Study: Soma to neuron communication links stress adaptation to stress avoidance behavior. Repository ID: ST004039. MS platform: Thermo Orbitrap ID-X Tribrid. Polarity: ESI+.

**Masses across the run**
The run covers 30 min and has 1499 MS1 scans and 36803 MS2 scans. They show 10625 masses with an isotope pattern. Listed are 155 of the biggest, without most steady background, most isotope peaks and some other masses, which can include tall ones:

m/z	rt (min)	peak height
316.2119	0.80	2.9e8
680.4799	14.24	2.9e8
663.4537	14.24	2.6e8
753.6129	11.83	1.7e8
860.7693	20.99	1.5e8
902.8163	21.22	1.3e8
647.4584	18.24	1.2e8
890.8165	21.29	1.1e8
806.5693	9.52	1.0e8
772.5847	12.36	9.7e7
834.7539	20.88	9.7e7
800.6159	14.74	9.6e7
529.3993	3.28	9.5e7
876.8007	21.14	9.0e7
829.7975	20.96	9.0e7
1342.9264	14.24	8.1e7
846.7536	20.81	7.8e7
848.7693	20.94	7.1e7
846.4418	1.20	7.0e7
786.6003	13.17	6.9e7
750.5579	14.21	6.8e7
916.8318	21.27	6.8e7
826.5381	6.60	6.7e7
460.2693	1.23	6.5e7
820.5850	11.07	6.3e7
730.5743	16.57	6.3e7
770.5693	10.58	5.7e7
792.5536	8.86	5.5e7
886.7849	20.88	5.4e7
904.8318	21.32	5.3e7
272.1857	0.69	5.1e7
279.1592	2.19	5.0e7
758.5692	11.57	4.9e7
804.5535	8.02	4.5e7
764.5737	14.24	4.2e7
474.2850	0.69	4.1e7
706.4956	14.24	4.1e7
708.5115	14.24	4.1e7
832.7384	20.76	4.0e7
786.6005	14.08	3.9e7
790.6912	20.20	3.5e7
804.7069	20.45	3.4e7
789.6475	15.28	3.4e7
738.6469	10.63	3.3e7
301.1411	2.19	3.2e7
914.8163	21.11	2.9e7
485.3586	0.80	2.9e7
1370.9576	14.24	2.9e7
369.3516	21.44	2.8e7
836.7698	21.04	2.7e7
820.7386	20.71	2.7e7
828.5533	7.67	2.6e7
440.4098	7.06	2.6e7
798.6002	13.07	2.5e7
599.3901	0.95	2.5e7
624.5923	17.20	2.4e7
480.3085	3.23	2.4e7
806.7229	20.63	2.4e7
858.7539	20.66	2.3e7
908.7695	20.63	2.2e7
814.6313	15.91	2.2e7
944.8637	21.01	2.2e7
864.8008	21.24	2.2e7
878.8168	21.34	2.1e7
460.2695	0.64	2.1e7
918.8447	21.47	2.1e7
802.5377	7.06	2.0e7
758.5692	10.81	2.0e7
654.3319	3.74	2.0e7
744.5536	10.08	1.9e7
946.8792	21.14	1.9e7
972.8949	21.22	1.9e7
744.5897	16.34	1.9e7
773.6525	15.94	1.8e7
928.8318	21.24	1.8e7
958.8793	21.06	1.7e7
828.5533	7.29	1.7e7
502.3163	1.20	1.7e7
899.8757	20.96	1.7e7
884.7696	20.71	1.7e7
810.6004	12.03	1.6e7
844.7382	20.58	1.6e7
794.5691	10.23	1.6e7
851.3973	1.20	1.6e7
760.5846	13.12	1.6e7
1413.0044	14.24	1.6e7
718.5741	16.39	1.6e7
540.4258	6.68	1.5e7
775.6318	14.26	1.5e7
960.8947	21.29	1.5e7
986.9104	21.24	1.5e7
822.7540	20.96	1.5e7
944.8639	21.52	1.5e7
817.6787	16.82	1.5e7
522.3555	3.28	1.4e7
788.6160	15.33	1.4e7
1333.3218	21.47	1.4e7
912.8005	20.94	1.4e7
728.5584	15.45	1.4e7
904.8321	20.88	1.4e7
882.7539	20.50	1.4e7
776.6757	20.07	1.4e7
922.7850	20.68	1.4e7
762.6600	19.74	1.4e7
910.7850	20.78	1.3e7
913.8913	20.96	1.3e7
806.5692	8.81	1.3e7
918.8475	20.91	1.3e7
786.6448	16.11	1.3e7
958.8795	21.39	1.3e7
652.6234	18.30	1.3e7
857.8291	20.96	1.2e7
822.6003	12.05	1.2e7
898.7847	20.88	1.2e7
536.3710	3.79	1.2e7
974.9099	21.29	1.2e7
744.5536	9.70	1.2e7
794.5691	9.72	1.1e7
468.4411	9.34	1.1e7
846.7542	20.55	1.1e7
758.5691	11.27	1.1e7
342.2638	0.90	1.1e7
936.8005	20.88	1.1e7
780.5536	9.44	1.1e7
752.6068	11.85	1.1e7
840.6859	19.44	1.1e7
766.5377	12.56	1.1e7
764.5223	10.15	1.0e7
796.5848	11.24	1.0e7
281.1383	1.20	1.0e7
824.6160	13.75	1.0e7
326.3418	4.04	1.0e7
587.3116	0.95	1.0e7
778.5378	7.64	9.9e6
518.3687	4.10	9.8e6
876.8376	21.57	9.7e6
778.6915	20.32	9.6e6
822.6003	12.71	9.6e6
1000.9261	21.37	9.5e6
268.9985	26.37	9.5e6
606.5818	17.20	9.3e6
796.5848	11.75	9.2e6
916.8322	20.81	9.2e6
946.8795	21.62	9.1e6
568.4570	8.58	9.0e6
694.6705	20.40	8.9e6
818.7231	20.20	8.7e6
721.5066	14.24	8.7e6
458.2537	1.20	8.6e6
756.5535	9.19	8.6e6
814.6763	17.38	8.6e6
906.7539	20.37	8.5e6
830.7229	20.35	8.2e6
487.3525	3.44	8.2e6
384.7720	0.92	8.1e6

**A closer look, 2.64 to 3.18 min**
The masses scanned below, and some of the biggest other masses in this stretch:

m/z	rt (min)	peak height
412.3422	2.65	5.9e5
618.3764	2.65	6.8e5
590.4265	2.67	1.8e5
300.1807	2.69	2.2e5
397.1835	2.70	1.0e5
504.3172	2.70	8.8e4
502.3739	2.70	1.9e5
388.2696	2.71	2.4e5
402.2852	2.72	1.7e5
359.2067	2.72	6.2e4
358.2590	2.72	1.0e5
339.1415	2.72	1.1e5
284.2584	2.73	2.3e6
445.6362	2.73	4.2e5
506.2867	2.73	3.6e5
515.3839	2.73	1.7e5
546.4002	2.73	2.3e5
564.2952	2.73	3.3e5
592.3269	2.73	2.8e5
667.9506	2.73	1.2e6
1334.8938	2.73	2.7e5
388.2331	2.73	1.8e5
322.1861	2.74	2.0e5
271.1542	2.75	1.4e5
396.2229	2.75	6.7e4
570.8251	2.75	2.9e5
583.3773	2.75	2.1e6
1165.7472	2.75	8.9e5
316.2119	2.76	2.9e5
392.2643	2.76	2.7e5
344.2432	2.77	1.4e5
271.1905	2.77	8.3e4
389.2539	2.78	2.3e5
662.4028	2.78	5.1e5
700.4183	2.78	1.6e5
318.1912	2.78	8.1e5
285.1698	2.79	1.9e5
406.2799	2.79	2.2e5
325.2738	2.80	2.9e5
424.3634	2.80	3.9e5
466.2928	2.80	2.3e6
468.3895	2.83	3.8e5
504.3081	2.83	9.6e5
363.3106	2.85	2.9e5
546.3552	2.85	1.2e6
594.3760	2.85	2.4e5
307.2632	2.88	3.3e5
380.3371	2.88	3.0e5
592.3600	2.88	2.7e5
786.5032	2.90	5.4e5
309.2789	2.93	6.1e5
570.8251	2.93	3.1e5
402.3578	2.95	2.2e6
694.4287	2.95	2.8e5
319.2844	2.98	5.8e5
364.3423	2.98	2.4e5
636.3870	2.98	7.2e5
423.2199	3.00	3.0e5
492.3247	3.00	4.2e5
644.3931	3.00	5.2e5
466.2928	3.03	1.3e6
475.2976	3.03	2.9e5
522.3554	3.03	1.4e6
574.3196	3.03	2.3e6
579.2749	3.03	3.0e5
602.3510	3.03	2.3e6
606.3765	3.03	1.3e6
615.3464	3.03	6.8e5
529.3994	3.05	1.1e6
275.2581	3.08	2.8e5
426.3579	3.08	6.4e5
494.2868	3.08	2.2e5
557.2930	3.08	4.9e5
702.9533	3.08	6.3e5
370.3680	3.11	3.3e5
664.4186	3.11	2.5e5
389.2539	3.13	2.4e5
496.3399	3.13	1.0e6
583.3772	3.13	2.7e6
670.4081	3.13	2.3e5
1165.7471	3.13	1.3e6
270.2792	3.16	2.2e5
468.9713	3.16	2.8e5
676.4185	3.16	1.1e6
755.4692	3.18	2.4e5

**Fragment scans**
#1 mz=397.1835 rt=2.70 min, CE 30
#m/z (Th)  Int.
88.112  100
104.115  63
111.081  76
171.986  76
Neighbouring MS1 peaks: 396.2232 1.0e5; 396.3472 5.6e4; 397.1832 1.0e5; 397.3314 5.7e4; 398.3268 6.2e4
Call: Best ion formula, uncertain: C18H30NaO8+. Another ion of the same compound would help confirm this. Some main peaks are unassigned, so the spectrum may be mixed. The spectrum may be mixed.

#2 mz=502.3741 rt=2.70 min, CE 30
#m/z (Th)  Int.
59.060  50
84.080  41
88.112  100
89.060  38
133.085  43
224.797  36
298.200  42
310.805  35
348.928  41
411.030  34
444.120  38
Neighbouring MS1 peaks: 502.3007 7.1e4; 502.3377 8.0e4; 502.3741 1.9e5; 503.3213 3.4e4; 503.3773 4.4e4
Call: Ion formula C27H52NO7+; adduct and structure open. A better scan would help confirm this. The spectrum may be mixed.
Annotated peaks:
- 298.200 C16H28NO4+

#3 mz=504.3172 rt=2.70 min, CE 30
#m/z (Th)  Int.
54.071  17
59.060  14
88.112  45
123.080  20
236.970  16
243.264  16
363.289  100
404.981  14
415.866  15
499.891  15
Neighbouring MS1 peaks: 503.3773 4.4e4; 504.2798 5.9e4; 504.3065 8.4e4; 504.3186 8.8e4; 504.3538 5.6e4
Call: By mass alone: 123.080 C8H11O+, 88.112 C5H14N+, 59.060 C2H7N2+. Tentative formulas, best first: C25H46NO9+ 0.25. The spectrum may be mixed.

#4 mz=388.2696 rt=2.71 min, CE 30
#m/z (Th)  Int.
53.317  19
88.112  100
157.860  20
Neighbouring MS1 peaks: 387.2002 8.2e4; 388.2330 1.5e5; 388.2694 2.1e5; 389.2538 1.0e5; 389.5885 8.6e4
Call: Best ion formula, uncertain: C20H38NO6+. A better scan would help confirm this. The spectrum may be mixed.
Annotated peaks:
- 88.112 C5H14N+

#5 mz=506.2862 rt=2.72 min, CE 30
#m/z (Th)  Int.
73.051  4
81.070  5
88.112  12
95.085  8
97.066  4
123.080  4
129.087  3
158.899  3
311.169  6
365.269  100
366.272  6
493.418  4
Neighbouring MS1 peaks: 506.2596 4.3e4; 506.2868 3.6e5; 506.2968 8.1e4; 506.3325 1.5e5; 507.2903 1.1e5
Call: Best ion formula, uncertain: C24H45NO8P+.
Annotated peaks:
- 365.269 C22H37O4+
- 123.080 C8H11O+
- 97.066 C6H9O+
- 95.085 C7H11+
- 88.112 C5H14N+
- 81.070 C6H9+

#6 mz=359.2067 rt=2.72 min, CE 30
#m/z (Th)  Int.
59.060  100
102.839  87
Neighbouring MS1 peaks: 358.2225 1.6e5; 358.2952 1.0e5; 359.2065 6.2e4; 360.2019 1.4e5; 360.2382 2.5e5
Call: Best ion formula, uncertain: C18H31O7+. May be an in-source fragment. Some main peaks are unassigned, so the spectrum may be mixed. The spectrum may be mixed.

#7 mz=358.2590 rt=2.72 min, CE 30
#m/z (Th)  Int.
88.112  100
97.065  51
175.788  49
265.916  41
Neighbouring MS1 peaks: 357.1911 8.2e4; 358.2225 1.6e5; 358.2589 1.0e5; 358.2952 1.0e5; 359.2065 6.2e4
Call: Best ion formula, uncertain: C19H36NO5+. Another ion of the same compound would help confirm this. The spectrum may be mixed.
Annotated peaks:
- 97.065 C6H9O+
- 88.112 C5H14N+

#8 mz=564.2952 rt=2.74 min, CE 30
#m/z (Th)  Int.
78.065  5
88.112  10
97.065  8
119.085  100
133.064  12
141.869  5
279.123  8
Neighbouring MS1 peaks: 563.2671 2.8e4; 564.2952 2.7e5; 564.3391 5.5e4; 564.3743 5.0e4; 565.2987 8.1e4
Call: Best ion formula, uncertain: C33H42NO7+.
Annotated peaks:
- 133.064 C9H9O+
- 119.085 C9H11+
- 97.065 C6H9O+

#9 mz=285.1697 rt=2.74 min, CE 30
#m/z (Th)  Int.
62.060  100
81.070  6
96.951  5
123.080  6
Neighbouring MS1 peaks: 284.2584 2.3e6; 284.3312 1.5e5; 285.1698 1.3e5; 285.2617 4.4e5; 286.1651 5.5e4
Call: Best ion formula, uncertain: C15H25O5+. A better scan would help confirm this. Some main peaks are unassigned, so the spectrum may be mixed. The spectrum may be mixed.

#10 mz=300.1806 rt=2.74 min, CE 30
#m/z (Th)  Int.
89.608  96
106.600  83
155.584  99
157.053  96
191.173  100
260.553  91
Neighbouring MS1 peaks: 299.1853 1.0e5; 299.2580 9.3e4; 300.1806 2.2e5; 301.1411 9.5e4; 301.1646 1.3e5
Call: Best ion formula, uncertain: C15H26NO5+. A better scan would help confirm this. Some main peaks are unassigned, so the spectrum may be mixed.

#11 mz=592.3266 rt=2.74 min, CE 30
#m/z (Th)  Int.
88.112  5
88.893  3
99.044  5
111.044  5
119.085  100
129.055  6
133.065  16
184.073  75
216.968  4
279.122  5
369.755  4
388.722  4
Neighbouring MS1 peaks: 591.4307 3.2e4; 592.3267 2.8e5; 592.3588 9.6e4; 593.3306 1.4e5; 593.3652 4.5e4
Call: By mass alone: 119.085 C9H11+, 111.044 C6H7O2+, 99.044 C5H7O2+.

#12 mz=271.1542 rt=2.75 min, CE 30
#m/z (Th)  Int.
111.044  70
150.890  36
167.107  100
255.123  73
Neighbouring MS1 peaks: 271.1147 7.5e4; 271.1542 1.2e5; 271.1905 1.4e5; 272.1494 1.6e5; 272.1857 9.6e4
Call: Best ion formula, uncertain: C14H23O5+. Another ion of the same compound would help confirm this. The spectrum may be mixed.
Annotated peaks:
- 255.123 C13H19O5+ (CH4 lost)
- 167.107 C10H15O2+
- 111.044 C6H7O2+

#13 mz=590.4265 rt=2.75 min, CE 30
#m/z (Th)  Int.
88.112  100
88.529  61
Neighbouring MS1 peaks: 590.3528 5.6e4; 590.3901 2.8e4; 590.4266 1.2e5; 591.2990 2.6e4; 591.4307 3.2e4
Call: Best ion formula, uncertain: C31H60NO9+. A better scan would help confirm this.

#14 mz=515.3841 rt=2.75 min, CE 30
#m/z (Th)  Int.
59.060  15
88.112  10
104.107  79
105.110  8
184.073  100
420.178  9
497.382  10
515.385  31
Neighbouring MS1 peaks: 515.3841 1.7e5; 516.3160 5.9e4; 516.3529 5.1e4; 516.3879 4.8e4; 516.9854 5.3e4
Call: Tentative formulas, best first: C31H51N2O4+ 0.85. Under C31H51N2O4+: peaks explained: 104.107 C5H14NO+, 88.112 C5H14N+, 59.060 C2H7N2+.

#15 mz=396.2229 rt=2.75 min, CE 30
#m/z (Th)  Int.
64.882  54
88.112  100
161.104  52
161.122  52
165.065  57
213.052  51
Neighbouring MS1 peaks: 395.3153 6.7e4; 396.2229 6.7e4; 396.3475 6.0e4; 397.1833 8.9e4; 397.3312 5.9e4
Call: Best ion formula, uncertain: C17H34NO9+. Another ion of the same compound would help confirm this. Some main peaks are unassigned, so the spectrum may be mixed. The spectrum may be mixed.

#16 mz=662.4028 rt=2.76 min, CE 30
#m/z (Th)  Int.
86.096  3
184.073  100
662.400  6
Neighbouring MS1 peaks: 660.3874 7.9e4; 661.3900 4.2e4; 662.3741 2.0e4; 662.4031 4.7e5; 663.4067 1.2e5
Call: Ion C33H61NO10P+, likely [M+H]+ of C33H60NO10P; structure open.
Annotated peaks:
- 662.400 C33H61NO10P+ (precursor)
- 184.073 C5H15NO4P+

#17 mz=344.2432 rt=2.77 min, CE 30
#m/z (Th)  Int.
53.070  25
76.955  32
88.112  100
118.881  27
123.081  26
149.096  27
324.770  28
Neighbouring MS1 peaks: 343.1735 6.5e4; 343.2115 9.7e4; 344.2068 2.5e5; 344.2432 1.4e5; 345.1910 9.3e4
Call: Best ion formula, uncertain: C18H34NO5+. A better scan would help confirm this. The spectrum may be mixed.
Annotated peaks:
- 149.096 C10H13O+
- 123.081 C8H11O+
- 88.112 C5H14N+

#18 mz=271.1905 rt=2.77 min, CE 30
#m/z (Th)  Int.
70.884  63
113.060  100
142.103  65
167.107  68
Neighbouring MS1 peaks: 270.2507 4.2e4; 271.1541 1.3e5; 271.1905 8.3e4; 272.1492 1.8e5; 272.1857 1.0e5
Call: Best ion formula, uncertain: C15H27O4+. The spectrum may be mixed.
Annotated peaks:
- 167.107 C10H15O2+
- 113.060 C6H9O2+

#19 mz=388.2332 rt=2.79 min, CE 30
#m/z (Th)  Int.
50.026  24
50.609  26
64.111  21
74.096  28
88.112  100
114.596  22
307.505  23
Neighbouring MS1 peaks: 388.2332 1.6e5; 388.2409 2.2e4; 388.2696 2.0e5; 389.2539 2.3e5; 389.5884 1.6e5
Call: Best ion formula, uncertain: C19H34NO7+. Another ion of the same compound would help confirm this. The spectrum may be mixed.
Annotated peaks:
- 88.112 C5H14N+
- 74.096 C4H12N+

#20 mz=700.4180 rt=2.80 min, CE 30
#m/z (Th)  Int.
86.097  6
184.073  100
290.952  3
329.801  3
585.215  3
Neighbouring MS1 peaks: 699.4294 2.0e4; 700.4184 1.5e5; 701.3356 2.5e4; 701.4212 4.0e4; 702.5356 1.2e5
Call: Tentative formulas, best first: C36H63NO10P+ 0.67. If right, neutral C36H62NO10P, [M+H]+. Under C36H63NO10P+: fragment formulas: 184.073 C5H15NO4P+, 86.097 C5H12N+.

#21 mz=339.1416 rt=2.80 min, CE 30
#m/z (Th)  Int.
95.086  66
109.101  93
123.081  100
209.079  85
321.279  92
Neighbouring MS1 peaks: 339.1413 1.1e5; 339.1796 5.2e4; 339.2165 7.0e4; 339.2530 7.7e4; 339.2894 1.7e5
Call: Ion C15H24NaO7+, likely [M+Na]+ of C15H24O7; structure open. Another ion of the same compound would help confirm this. The spectrum may be mixed.
Annotated peaks:
- 209.079 C9H14NaO4+
- 123.081 C8H11O+
- 109.101 C8H13+
- 95.086 C7H11+

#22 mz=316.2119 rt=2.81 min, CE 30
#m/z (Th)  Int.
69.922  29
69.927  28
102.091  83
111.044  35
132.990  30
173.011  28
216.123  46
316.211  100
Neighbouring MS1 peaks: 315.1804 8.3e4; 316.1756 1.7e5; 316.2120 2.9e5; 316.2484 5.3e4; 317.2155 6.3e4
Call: Ion formula C16H30NO5+; adduct and structure open. A better scan would help confirm this.
Annotated peaks:
- 316.211 C16H30NO5+ (precursor)
- 216.123 C10H18NO4+
- 111.044 C6H7O2+
- 102.091 C5H12NO+

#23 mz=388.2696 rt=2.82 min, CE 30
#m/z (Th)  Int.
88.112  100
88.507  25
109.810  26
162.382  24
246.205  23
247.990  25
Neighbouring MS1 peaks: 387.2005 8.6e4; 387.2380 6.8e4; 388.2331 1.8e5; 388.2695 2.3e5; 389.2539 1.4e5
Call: Best ion formula, uncertain: C20H38NO6+. A better scan would help confirm this. The spectrum may be mixed.

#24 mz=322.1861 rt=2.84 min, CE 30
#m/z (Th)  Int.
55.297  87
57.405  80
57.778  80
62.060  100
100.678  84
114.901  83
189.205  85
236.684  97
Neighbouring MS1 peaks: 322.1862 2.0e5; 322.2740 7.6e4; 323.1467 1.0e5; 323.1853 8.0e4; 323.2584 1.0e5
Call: Best ion formula, uncertain: C14H28NO7+. Another ion of the same compound would help confirm this. Some main peaks are unassigned, so the spectrum may be mixed.

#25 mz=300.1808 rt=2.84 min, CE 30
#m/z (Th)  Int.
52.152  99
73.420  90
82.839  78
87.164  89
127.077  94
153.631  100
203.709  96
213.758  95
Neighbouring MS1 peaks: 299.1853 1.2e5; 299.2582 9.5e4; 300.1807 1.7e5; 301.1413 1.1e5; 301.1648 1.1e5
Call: Best ion formula, uncertain: C15H26NO5+. Another ion of the same compound would help confirm this. Some main peaks are unassigned, so the spectrum may be mixed.

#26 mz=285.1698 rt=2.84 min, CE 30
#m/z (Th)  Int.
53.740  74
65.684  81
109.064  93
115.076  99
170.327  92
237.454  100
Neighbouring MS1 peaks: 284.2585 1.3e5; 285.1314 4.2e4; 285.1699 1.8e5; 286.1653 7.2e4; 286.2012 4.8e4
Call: Ion formula C15H25O5+; adduct and structure open. Another ion of the same compound would help confirm this. Some main peaks are unassigned, so the spectrum may be mixed.

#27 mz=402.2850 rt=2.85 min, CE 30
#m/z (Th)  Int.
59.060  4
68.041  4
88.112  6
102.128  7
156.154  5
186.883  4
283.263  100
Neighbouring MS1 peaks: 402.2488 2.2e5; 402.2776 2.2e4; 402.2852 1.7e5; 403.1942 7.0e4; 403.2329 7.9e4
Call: Best ion formula, uncertain: C21H40NO6+. A better scan would help confirm this. The spectrum may be mixed.
Annotated peaks:
- 283.263 C18H35O2+
- 102.128 C6H16N+
- 88.112 C5H14N+

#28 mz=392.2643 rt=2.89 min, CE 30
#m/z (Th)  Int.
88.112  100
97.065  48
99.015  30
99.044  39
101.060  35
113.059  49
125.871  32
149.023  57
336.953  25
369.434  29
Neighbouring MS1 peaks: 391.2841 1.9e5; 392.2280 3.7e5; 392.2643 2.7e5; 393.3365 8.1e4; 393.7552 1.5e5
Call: Best ion formula, uncertain: C19H38NO7+. The spectrum may be mixed.
Annotated peaks:
- 149.023 C8H5O3+
- 113.059 C6H9O2+
- 101.060 C5H9O2+
- 99.044 C5H7O2+
- 97.065 C6H9O+
- 88.112 C5H14N+

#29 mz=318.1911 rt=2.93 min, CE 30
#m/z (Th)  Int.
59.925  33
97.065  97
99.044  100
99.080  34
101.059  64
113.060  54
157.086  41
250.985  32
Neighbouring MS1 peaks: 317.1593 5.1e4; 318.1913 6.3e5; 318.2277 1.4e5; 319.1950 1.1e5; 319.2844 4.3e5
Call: Best ion formula, uncertain: C15H28NO6+.
Annotated peaks:
- 157.086 C8H13O3+
- 113.060 C6H9O2+
- 101.059 C5H9O2+
- 99.080 C6H11O+
- 99.044 C5H7O2+
- 97.065 C6H9O+

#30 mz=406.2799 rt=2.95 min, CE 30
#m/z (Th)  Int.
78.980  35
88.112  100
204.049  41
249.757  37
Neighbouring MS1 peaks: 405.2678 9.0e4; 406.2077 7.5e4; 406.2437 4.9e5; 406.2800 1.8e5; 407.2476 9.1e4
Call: Best ion formula, uncertain: C20H40NO7+. A better scan would help confirm this. The spectrum may be mixed.
Annotated peaks:
- 204.049 C7H10NO6+
- 88.112 C5H14N+

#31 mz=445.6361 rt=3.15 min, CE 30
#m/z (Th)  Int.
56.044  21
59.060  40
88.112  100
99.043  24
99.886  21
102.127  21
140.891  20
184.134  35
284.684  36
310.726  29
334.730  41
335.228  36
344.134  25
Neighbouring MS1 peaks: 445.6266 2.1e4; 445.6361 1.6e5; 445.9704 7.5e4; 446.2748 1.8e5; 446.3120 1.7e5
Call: By mass alone: 102.127 C6H16N+, 88.112 C5H14N+, 59.060 C2H7N2+. The spectrum may be mixed.

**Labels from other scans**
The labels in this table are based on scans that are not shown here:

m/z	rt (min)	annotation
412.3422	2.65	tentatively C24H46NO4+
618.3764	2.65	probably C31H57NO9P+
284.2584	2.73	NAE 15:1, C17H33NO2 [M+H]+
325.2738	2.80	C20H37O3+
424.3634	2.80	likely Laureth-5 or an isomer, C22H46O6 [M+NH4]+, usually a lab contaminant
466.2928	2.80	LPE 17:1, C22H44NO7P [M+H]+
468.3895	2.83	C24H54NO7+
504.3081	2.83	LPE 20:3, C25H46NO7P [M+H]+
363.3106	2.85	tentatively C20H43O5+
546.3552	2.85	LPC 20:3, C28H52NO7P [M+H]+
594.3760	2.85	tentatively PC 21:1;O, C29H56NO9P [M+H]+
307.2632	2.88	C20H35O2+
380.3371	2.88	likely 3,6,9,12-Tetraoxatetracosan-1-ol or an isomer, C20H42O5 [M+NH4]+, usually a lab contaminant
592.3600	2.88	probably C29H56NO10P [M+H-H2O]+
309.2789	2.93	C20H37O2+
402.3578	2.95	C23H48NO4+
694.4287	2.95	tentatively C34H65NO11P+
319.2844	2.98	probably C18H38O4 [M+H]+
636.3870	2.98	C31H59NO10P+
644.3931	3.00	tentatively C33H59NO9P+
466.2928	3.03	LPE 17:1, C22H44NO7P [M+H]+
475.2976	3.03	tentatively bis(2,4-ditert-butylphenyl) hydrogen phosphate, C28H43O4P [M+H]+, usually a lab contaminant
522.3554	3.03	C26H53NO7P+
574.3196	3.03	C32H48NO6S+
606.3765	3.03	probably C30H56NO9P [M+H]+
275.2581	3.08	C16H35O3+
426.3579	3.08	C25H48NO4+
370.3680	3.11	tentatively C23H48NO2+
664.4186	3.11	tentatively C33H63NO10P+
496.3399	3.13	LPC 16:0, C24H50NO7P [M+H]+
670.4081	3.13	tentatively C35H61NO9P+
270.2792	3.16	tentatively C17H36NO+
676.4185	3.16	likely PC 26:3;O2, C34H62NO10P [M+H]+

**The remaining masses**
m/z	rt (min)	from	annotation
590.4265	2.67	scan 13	tentatively C31H60NO9+
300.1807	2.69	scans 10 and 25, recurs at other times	tentatively C15H26NO5+ (the spectrum may be mixed) (perhaps background, or a peak's tail)
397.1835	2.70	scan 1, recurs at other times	tentatively C18H30NaO8+ (the spectrum may be mixed) (perhaps background, or a peak's tail)
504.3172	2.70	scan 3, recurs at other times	no label (perhaps background, or a peak's tail)
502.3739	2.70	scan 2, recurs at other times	probably C27H52NO7+ (the spectrum may be mixed) (perhaps background, or a peak's tail)
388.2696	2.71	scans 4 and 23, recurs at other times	tentatively C20H38NO6+ (the spectrum may be mixed) (perhaps background, or a peak's tail)
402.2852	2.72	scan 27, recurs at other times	tentatively C21H40NO6+ (the spectrum may be mixed) (perhaps background, or a peak's tail)
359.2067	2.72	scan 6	tentatively C18H31O7+ (the spectrum may be mixed)
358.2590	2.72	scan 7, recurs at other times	tentatively C19H36NO5+ (the spectrum may be mixed) (perhaps background, or a peak's tail)
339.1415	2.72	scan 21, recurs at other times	probably C15H24O7 [M+Na]+ (the spectrum may be mixed) (perhaps background, or a peak's tail)
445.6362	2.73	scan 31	no label
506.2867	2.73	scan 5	tentatively C24H45NO8P+
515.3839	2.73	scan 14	no label
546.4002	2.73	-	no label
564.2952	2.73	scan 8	tentatively C33H42NO7+
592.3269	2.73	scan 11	no label
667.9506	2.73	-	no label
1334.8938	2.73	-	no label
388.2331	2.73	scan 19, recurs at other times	tentatively C19H34NO7+ (the spectrum may be mixed) (perhaps background, or a peak's tail)
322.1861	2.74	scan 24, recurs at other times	tentatively C14H28NO7+ (the spectrum may be mixed) (perhaps background, or a peak's tail)
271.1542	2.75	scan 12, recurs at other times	tentatively C14H23O5+ (the spectrum may be mixed) (perhaps background, or a peak's tail)
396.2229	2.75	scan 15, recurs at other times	tentatively C17H34NO9+ (the spectrum may be mixed) (perhaps background, or a peak's tail)
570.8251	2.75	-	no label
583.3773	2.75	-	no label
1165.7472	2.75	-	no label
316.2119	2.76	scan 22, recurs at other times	probably C16H30NO5+ (perhaps background, or a peak's tail)
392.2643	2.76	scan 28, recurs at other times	tentatively C19H38NO7+ (the spectrum may be mixed) (perhaps background, or a peak's tail)
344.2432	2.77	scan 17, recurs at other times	tentatively C18H34NO5+ (the spectrum may be mixed) (perhaps background, or a peak's tail)
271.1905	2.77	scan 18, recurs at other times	tentatively C15H27O4+ (the spectrum may be mixed) (perhaps background, or a peak's tail)
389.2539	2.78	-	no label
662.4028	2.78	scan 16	probably C33H60NO10P [M+H]+
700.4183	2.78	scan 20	no label
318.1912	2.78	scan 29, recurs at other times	tentatively C15H28NO6+ (perhaps background, or a peak's tail)
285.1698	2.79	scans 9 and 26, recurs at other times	tentatively C15H25O5+ (the spectrum may be mixed) (perhaps background, or a peak's tail)
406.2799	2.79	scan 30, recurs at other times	tentatively C20H40NO7+ (the spectrum may be mixed) (perhaps background, or a peak's tail)
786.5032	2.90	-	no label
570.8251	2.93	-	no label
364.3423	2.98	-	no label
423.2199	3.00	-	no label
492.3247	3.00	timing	probably [M+NH4]+ of the molecule that gives 475.2976 (C28H43O4P), usually a lab contaminant
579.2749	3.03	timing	probably [M+Na]+ of the molecule that gives 574.3196 (C32H44O6S)
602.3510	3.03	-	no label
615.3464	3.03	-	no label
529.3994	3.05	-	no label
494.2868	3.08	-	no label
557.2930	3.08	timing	probably [M+H]+ of the molecule that gives 574.3196 (C32H44O6S)
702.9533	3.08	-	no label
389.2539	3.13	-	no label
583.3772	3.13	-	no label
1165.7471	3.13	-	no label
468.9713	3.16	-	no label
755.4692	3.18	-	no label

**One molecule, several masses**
- At 3.03 min, 2 masses probably come from one molecule, tentatively bis(2,4-ditert-butylphenyl) hydrogen phosphate (C28H43O4P), usually a lab contaminant: 475.2976 [M+H]+ and 492.3247 [M+NH4]+.
- At 3.03 min, 3 masses probably come from one molecule, C32H44O6S: 574.3196 [M+NH4]+, 557.2930 [M+H]+ and 579.2749 [M+Na]+.